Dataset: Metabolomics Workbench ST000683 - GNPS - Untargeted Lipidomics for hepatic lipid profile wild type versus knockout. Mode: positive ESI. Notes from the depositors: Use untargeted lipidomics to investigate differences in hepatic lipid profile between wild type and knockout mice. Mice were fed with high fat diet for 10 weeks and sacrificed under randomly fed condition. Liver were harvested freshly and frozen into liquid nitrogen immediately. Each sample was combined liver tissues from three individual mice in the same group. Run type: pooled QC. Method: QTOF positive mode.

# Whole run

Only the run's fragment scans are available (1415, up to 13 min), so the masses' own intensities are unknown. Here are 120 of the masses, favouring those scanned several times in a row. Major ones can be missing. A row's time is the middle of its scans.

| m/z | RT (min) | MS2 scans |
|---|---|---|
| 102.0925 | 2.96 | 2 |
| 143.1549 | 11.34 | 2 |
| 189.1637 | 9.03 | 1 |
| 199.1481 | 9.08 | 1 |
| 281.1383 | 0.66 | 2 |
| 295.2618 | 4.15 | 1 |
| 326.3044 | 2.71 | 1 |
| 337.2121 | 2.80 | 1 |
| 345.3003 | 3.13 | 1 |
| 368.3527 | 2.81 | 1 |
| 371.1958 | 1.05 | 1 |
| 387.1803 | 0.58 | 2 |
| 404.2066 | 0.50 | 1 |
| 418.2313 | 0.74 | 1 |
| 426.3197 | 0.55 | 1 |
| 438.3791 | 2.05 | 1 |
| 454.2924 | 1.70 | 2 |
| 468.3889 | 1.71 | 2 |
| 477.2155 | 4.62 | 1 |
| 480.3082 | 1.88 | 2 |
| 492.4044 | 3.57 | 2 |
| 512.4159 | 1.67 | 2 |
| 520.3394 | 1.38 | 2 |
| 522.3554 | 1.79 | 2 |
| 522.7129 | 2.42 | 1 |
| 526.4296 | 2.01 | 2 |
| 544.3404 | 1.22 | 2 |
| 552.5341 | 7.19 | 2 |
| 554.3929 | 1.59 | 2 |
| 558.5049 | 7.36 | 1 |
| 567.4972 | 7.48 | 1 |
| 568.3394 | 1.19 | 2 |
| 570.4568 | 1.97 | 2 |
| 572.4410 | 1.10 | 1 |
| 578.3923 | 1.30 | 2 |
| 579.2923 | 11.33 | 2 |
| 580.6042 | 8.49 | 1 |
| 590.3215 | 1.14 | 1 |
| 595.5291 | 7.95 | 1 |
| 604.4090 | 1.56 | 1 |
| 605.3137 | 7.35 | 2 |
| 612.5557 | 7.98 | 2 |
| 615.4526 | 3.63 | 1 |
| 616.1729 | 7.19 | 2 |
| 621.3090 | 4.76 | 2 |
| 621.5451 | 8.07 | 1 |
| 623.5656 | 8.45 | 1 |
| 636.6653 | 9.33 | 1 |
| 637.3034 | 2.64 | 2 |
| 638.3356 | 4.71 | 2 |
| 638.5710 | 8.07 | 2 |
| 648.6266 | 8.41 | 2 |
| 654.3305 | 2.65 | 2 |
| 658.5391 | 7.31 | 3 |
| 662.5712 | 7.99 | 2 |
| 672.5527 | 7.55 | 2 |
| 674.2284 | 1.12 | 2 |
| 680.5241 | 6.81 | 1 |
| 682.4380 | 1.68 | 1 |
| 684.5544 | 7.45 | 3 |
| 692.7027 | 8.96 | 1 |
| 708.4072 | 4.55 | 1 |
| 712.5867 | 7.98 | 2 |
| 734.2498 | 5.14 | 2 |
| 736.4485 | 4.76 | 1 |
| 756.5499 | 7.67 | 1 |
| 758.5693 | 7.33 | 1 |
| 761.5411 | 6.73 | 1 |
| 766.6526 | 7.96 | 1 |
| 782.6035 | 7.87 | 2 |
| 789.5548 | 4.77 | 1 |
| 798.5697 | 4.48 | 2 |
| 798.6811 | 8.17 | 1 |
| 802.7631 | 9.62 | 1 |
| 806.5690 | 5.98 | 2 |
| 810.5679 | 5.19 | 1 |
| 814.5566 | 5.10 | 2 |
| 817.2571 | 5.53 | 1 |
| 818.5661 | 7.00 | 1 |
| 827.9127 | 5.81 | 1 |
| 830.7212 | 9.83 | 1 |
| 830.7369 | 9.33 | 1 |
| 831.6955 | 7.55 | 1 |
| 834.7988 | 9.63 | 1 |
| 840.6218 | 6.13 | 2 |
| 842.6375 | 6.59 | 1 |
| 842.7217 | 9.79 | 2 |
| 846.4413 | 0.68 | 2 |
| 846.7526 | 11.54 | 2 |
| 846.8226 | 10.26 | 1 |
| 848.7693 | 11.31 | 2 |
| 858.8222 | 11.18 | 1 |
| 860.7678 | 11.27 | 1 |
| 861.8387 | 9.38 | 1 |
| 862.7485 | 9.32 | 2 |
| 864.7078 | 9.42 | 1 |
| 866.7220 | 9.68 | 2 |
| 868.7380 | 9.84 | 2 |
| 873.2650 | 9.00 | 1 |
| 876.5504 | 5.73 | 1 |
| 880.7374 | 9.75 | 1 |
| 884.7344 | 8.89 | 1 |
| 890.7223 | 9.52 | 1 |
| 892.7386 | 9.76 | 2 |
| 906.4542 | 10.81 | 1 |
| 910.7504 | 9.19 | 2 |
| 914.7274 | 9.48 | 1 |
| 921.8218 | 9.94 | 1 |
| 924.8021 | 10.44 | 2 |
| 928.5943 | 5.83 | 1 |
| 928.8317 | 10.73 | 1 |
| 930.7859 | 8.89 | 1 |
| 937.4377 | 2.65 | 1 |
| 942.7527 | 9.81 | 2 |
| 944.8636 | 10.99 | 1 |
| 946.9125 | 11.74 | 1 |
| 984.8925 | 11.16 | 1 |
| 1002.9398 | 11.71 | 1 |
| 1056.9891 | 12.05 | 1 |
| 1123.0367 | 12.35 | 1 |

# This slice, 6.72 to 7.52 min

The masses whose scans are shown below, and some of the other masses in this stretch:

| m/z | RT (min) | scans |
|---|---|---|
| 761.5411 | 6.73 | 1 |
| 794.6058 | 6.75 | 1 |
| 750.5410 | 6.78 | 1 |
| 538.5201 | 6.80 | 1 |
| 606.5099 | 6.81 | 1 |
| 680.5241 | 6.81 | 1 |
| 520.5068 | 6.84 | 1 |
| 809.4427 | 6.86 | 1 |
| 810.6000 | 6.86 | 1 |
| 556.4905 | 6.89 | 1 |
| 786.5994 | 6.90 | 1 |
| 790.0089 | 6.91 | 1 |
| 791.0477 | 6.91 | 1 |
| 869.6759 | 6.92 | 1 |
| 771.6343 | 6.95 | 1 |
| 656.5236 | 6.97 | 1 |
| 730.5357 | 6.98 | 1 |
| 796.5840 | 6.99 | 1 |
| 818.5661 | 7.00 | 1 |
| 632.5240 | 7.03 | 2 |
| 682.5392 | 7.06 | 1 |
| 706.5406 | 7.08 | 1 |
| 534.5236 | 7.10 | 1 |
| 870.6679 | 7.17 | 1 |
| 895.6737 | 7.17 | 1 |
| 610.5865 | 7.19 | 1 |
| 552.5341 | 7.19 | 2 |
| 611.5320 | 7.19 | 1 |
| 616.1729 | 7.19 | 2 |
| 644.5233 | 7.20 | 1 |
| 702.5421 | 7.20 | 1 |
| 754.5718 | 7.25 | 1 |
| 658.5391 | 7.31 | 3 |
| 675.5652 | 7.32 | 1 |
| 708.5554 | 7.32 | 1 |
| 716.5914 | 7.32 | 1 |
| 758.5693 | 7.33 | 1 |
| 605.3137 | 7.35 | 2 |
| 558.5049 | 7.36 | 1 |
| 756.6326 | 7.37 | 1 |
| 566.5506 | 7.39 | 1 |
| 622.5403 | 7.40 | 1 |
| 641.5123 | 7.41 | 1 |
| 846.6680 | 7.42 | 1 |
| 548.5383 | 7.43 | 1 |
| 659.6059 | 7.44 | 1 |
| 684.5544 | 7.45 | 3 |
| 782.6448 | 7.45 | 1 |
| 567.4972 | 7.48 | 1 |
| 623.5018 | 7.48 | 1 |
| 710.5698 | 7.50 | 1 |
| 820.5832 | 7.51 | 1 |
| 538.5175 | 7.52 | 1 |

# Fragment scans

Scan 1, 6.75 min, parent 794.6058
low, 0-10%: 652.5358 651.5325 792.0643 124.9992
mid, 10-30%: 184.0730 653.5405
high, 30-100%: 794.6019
[M+H]+ of PC O-38:5, C46H84NO7P (rule-based lipid annotation).
Peaks:
184.0730 C5H15NO4P+
794.6019 C46H85NO7P+ (precursor)

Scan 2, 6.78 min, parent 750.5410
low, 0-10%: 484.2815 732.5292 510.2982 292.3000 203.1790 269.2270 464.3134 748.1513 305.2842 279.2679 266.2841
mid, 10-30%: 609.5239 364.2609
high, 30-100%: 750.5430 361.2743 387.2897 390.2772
Likely formula C43H76NO7P ([M+H]+, ion C43H77NO7P+).
Peaks:
203.1790 C15H23+
292.3000 C20H38N+
361.2743 C23H37O3+
364.2609 C18H39NO4P+
387.2897 C25H39O3+
484.2815 C25H43NO6P+
510.2982 C27H45NO6P+
609.5239 C41H69O3+ loss of C2H8NO4P
732.5292 C43H75NO6P+ loss of H2O
750.5430 C43H77NO7P+ (precursor)

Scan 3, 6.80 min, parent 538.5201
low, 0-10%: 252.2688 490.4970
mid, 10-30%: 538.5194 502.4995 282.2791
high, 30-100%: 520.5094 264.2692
Level 3: Cer 18:1;O2/16:0 | C34H67NO3 | [M+H]+.
Peaks:
252.2688 C17H34N+
264.2692 C18H34N+
282.2791 C18H36NO+
490.4970 C33H64NO+ loss of CH4O2
502.4995 C34H64NO+ loss of 2 H2O
520.5094 C34H66NO2+ loss of H2O
538.5194 C34H68NO3+ (precursor)

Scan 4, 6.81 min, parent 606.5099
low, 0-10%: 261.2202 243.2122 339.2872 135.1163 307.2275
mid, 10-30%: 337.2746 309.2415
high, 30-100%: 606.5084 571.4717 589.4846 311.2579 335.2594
Fragments are those of a diacylglycerol. Mass fits DG 34:4, C37H64O5, as [M+NH4]+. Only the total of carbons and double bonds is known.
Peaks:
243.2122 C18H27+
261.2202 C18H29O+
309.2415 C19H33O3+
311.2579 C19H35O3+
335.2594 C21H35O3+
337.2746 C21H37O3+
571.4717 C37H63O4+ loss of H2O + NH3
589.4846 C37H65O5+ loss of NH3
606.5084 C37H68NO5+ (precursor)

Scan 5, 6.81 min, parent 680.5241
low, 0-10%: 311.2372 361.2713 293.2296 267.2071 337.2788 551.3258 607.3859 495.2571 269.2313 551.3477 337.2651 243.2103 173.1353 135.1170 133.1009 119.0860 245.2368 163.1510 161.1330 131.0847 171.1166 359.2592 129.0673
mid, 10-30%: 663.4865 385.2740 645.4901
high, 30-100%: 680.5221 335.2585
Composition C43H70NO5+; not identified further.
Peaks:
119.0860 C9H11+
133.1009 C10H13+
135.1170 C10H15+
243.2103 C18H27+
311.2372 C22H31O+
335.2585 C21H35O3+
385.2740 C25H37O3+
645.4901 C43H65O4+ loss of H2O + NH3
680.5221 C43H70NO5+ (precursor)

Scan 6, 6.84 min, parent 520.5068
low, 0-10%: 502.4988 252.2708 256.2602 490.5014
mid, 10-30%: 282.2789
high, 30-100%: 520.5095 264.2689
Appears at about the same time as scan 3, and the two masses fit one molecule, C34H67NO3, as [M+H]+ there and [M+H-H2O]+ here. So this ion is probably C34H66NO2+.
Peaks:
264.2689 C18H34N+
282.2789 C18H36NO+
502.4988 C34H64NO+ loss of H2O
520.5095 C34H66NO2+ (precursor)

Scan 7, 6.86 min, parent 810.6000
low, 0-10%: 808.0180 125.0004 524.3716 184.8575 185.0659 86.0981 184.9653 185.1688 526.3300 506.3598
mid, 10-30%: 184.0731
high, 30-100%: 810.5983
Fragments are those of a phosphatidylcholine. Mass fits PC 38:4, C46H84NO8P, as [M+H]+. Only the total of carbons and double bonds is known.
Peaks:
125.0004 C2H6O4P+
184.0731 C5H15NO4P+
524.3716 C26H55NO7P+
810.5983 C46H85NO8P+ (precursor)

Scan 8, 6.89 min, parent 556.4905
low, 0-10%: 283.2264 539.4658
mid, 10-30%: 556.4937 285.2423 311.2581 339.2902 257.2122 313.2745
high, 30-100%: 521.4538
Fragments are those of a diacylglycerol. Mass fits DG 30:1, C33H62O5, as [M+NH4]+. Only the total of carbons and double bonds is known.
Peaks:
257.2122 C15H29O3+
283.2264 C17H31O3+
285.2423 C17H33O3+
311.2581 C19H35O3+
313.2745 C19H37O3+
339.2902 C21H39O3+
521.4538 C33H61O4+ loss of H2O + NH3
539.4658 C33H63O5+ loss of NH3
556.4937 C33H66NO5+ (precursor)

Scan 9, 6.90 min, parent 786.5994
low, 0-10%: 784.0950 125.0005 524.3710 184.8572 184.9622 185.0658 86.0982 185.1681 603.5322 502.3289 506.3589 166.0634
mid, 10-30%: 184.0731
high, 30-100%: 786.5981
Level 3: PC 36:2 | C44H84NO8P | [M+H]+.
Peaks:
125.0005 C2H6O4P+
184.0731 C5H15NO4P+
524.3710 C26H55NO7P+
786.5981 C44H85NO8P+ (precursor)

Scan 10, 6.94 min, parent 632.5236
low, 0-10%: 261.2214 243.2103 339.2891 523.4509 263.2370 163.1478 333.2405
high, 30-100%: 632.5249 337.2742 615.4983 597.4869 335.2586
Level 3: DG 18:2_18:3 | C39H66O5 | [M+NH4]+. Chain lengths come from the fragments; sn-positions and double-bond positions are open.
Peaks:
243.2103 C18H27+
261.2214 C18H29O+
335.2586 C21H35O3+
337.2742 C21H37O3+
597.4869 C39H65O4+ loss of H2O + NH3
615.4983 C39H67O5+ loss of NH3
632.5249 C39H70NO5+ (precursor)

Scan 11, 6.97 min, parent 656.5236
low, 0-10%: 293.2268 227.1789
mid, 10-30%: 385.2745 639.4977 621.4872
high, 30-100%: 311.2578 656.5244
DG 16:1_22:6, C41H66O5, [M+NH4]+; diacylglycerol by its class-specific fragments.
Peaks:
293.2268 C22H29+
311.2578 C19H35O3+
385.2745 C25H37O3+
621.4872 C41H65O4+ loss of H2O + NH3
639.4977 C41H67O5+ loss of NH3
656.5244 C41H70NO5+ (precursor)

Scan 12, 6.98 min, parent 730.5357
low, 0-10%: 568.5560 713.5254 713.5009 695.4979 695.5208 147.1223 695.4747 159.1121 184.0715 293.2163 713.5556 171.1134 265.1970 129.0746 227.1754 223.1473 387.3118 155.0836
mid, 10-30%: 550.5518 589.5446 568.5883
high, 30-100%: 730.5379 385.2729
[M+NH4]+ of DG 22:6_22:6, C47H68O5 (rule-based lipid annotation). Double-bond positions are not determined.
Peaks:
385.2729 C25H37O3+
730.5379 C47H72NO5+ (precursor)

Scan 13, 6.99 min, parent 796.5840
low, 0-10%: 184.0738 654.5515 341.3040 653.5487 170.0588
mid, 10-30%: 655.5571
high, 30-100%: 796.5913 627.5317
Composition C45H83NO8P+; not identified further. Class: Glycerophospholipids.
Peaks:
170.0588 C4H13NO4P+
184.0738 C5H15NO4P+
341.3040 C21H41O3+
627.5317 C41H71O4+ loss of C4H12NO4P
796.5913 C45H83NO8P+ (precursor)

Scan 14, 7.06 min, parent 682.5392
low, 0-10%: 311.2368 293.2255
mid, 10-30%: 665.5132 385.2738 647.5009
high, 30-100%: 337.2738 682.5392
The fragments point to diacylglycerol: DG 18:2_22:6, C43H68O5, [M+NH4]+. Chain lengths come from the fragments; sn-positions and double-bond positions are open.
Peaks:
293.2255 C22H29+
311.2368 C22H31O+
337.2738 C21H37O3+
385.2738 C25H37O3+
647.5009 C43H67O4+ loss of H2O + NH3
665.5132 C43H69O5+ loss of NH3
682.5392 C43H72NO5+ (precursor)

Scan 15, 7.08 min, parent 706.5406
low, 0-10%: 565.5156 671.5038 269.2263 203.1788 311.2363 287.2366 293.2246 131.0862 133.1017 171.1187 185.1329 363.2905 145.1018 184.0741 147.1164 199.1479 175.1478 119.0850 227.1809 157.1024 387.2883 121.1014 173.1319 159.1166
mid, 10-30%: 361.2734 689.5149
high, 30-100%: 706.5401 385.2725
Best ion formula, uncertain: C45H72NO5+.
Peaks:
131.0862 C10H11+
203.1788 C15H23+
269.2263 C20H29+
287.2366 C20H31O+
311.2363 C22H31O+
361.2734 C23H37O3+
385.2725 C25H37O3+
671.5038 C45H67O4+ loss of H2O + NH3
689.5149 C45H69O5+ loss of NH3
706.5401 C45H72NO5+ (precursor)

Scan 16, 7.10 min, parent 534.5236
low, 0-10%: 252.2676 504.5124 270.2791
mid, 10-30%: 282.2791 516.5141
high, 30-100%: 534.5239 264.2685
Composition C35H68NO2+; not identified further.
Peaks:
252.2676 C17H34N+
264.2685 C18H34N+
282.2791 C18H36NO+
504.5124 C34H66NO+ loss of CH2O
516.5141 C35H66NO+ loss of H2O
534.5239 C35H68NO2+ (precursor)

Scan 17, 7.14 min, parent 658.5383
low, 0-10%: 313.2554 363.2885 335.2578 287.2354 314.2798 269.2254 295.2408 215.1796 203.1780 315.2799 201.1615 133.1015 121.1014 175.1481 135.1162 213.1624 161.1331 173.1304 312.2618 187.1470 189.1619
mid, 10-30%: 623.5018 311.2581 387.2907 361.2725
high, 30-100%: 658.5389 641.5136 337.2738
Fragments are those of a diacylglycerol. Mass fits DG 38:6, C41H68O5, as [M+NH4]+.
Peaks:
269.2254 C20H29+
287.2354 C20H31O+
295.2408 C22H31+
311.2581 C19H35O3+
335.2578 C21H35O3+
337.2738 C21H37O3+
361.2725 C23H37O3+
363.2885 C23H39O3+
387.2907 C25H39O3+
623.5018 C41H67O4+ loss of H2O + NH3
641.5136 C41H69O5+ loss of NH3
658.5389 C41H72NO5+ (precursor)

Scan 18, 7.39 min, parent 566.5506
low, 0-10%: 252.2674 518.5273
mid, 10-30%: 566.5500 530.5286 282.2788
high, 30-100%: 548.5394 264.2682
Lipid: Cer 18:1;O2/18:0 (C36H71NO3, [M+H]+). Double-bond positions are not determined.
Peaks:
252.2674 C17H34N+
264.2682 C18H34N+
282.2788 C18H36NO+
518.5273 C35H68NO+ loss of CH4O2
530.5286 C36H68NO+ loss of 2 H2O
548.5394 C36H70NO2+ loss of H2O
566.5500 C36H72NO3+ (precursor)

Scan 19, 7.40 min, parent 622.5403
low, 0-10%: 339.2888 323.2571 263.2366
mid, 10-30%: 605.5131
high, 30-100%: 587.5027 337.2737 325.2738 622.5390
Fragments are those of a diacylglycerol. Mass fits DG 17:1_18:2, C38H68O5, as [M+NH4]+. Double-bond positions are not determined.
Peaks:
323.2571 C20H35O3+
325.2738 C20H37O3+
337.2737 C21H37O3+
339.2888 C21H39O3+
587.5027 C38H67O4+ loss of H2O + NH3
605.5131 C38H69O5+ loss of NH3
622.5390 C38H72NO5+ (precursor)

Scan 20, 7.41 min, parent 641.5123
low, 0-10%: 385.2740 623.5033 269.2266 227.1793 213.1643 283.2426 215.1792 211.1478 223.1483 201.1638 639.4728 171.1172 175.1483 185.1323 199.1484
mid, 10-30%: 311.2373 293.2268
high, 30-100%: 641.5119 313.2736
Likely formula C41H68O5 ([M+H]+, ion C41H69O5+).
Peaks:
227.1793 C17H23+
269.2266 C20H29+
293.2268 C22H29+
311.2373 C22H31O+
313.2736 C19H37O3+
385.2740 C25H37O3+
623.5033 C41H67O4+ loss of H2O
641.5119 C41H69O5+ (precursor)

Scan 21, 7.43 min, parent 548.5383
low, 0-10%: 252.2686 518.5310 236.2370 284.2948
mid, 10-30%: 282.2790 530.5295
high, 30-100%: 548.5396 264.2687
Elutes with scan 18, and together they fit one molecule, C36H71NO3, as [M+H]+ there and [M+H-H2O]+ here. The ion is then C36H70NO2+.
Peaks:
252.2686 C17H34N+
264.2687 C18H34N+
282.2790 C18H36NO+
518.5310 C35H68NO+ loss of CH2O
530.5295 C36H68NO+ loss of H2O
548.5396 C36H70NO2+ (precursor)

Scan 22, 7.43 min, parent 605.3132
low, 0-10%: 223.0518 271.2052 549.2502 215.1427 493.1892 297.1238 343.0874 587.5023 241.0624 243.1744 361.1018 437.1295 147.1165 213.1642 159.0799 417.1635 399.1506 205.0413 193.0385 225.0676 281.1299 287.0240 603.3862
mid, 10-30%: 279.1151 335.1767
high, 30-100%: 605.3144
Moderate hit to Bis (2,4-di-tert-butylphenyl) pentaerythritol diphosphite, CC(C)(C)c1ccc(OP2OCC3(CO2)COP(Oc2ccc(C(C)(C)C)cc2C(C)(C)C)OC3)c(C(C)(C)C)c1; C33H50O6P2 as [M+H]+. The formula is firmer than the structure.
Peaks:
159.0799 C11H11O+
213.1642 C16H21+
215.1427 C15H19O+
223.0518 C11H12O3P+
243.1744 C17H23O+
271.2052 C19H27O+
279.1151 C15H20O3P+
605.3144 C33H51O6P2+ (precursor)

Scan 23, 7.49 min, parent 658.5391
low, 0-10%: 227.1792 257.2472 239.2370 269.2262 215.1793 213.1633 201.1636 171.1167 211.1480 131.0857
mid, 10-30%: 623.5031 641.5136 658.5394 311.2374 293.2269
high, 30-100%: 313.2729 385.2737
DG 16:0_22:6, C41H68O5, [M+NH4]+; diacylglycerol by its class-specific fragments. Chain lengths come from the fragments; sn-positions and double-bond positions are open.
Peaks:
227.1792 C17H23+
293.2269 C22H29+
311.2374 C22H31O+
313.2729 C19H37O3+
385.2737 C25H37O3+
623.5031 C41H67O4+ loss of H2O + NH3
641.5136 C41H69O5+ loss of NH3
658.5394 C41H72NO5+ (precursor)

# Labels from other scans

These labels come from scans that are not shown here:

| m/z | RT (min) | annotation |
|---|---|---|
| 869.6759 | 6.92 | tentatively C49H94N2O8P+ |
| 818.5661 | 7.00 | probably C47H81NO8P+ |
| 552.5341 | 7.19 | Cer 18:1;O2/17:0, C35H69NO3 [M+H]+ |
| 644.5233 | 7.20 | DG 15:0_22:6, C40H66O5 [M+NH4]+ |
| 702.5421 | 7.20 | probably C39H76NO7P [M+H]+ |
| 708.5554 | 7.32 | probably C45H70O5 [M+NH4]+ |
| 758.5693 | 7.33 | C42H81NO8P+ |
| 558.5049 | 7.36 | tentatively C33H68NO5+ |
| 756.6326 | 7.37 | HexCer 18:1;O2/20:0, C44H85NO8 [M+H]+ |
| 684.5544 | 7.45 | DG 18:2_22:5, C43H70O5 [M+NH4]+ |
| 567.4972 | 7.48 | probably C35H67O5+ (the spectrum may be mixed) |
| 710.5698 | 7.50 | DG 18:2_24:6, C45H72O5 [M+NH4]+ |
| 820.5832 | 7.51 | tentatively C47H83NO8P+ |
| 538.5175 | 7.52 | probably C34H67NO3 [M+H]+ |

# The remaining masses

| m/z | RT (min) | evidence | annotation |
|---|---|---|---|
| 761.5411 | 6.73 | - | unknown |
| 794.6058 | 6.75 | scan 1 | PC O-38:5, C46H84NO7P [M+H]+ |
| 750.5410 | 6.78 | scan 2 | probably C43H76NO7P [M+H]+ |
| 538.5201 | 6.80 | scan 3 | Cer 18:1;O2/16:0, C34H67NO3 [M+H]+ |
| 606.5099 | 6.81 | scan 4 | DG 34:4, C37H64O5 [M+NH4]+ |
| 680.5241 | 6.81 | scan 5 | C43H70NO5+ |
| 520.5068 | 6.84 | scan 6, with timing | probably [M+H-H2O]+ of the molecule that gives 538.5201 (Cer 18:1;O2/16:0) |
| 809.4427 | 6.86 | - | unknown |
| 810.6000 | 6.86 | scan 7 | PC 38:4, C46H84NO8P [M+H]+ |
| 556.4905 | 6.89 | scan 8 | DG 30:1, C33H62O5 [M+NH4]+ |
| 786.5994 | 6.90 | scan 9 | PC 36:2, C44H84NO8P [M+H]+ |
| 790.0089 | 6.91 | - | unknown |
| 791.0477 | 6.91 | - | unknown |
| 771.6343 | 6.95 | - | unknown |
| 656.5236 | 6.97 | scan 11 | DG 16:1_22:6, C41H66O5 [M+NH4]+ |
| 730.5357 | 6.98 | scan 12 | DG 22:6_22:6, C47H68O5 [M+NH4]+ |
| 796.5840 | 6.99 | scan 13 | C45H83NO8P+ |
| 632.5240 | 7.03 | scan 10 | DG 18:2_18:3, C39H66O5 [M+NH4]+ |
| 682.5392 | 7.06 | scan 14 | DG 18:2_22:6, C43H68O5 [M+NH4]+ |
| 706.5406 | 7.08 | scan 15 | tentatively C45H72NO5+ |
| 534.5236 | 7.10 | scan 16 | C35H68NO2+ |
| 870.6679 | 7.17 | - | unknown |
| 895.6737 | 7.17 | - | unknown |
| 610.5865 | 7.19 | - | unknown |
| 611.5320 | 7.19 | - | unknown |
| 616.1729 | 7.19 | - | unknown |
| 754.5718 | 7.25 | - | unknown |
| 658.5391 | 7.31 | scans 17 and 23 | DG 38:6, C41H68O5 [M+NH4]+ |
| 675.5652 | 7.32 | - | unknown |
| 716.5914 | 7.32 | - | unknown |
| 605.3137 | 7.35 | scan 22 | tentatively Bis (2,4-di-tert-butylphenyl) pentaerythritol diphosphite or an isomer, C33H50O6P2 [M+H]+, usually a lab contaminant |
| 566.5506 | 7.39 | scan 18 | Cer 18:1;O2/18:0, C36H71NO3 [M+H]+ |
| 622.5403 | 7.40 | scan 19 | DG 17:1_18:2, C38H68O5 [M+NH4]+ |
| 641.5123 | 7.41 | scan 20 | probably C41H68O5 [M+H]+ |
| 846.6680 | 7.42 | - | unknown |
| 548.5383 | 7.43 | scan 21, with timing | probably [M+H-H2O]+ of the molecule that gives 566.5506 (Cer 18:1;O2/18:0) |
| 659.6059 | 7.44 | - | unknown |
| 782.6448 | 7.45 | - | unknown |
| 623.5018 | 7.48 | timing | probably [M+H-H2O]+ of the molecule that gives 641.5123 (C41H68O5) |

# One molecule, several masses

- At 6.80 min, 2 masses probably come from one molecule, Cer 18:1;O2/16:0 (C34H67NO3): 538.5201 [M+H]+ and 520.5068 [M+H-H2O]+.
- At 7.39 min, 2 masses probably come from one molecule, Cer 18:1;O2/18:0 (C36H71NO3): 566.5506 [M+H]+ and 548.5383 [M+H-H2O]+.
- At 7.41 min, 2 masses probably come from one molecule, C41H68O5: 641.5123 [M+H]+ and 623.5018 [M+H-H2O]+.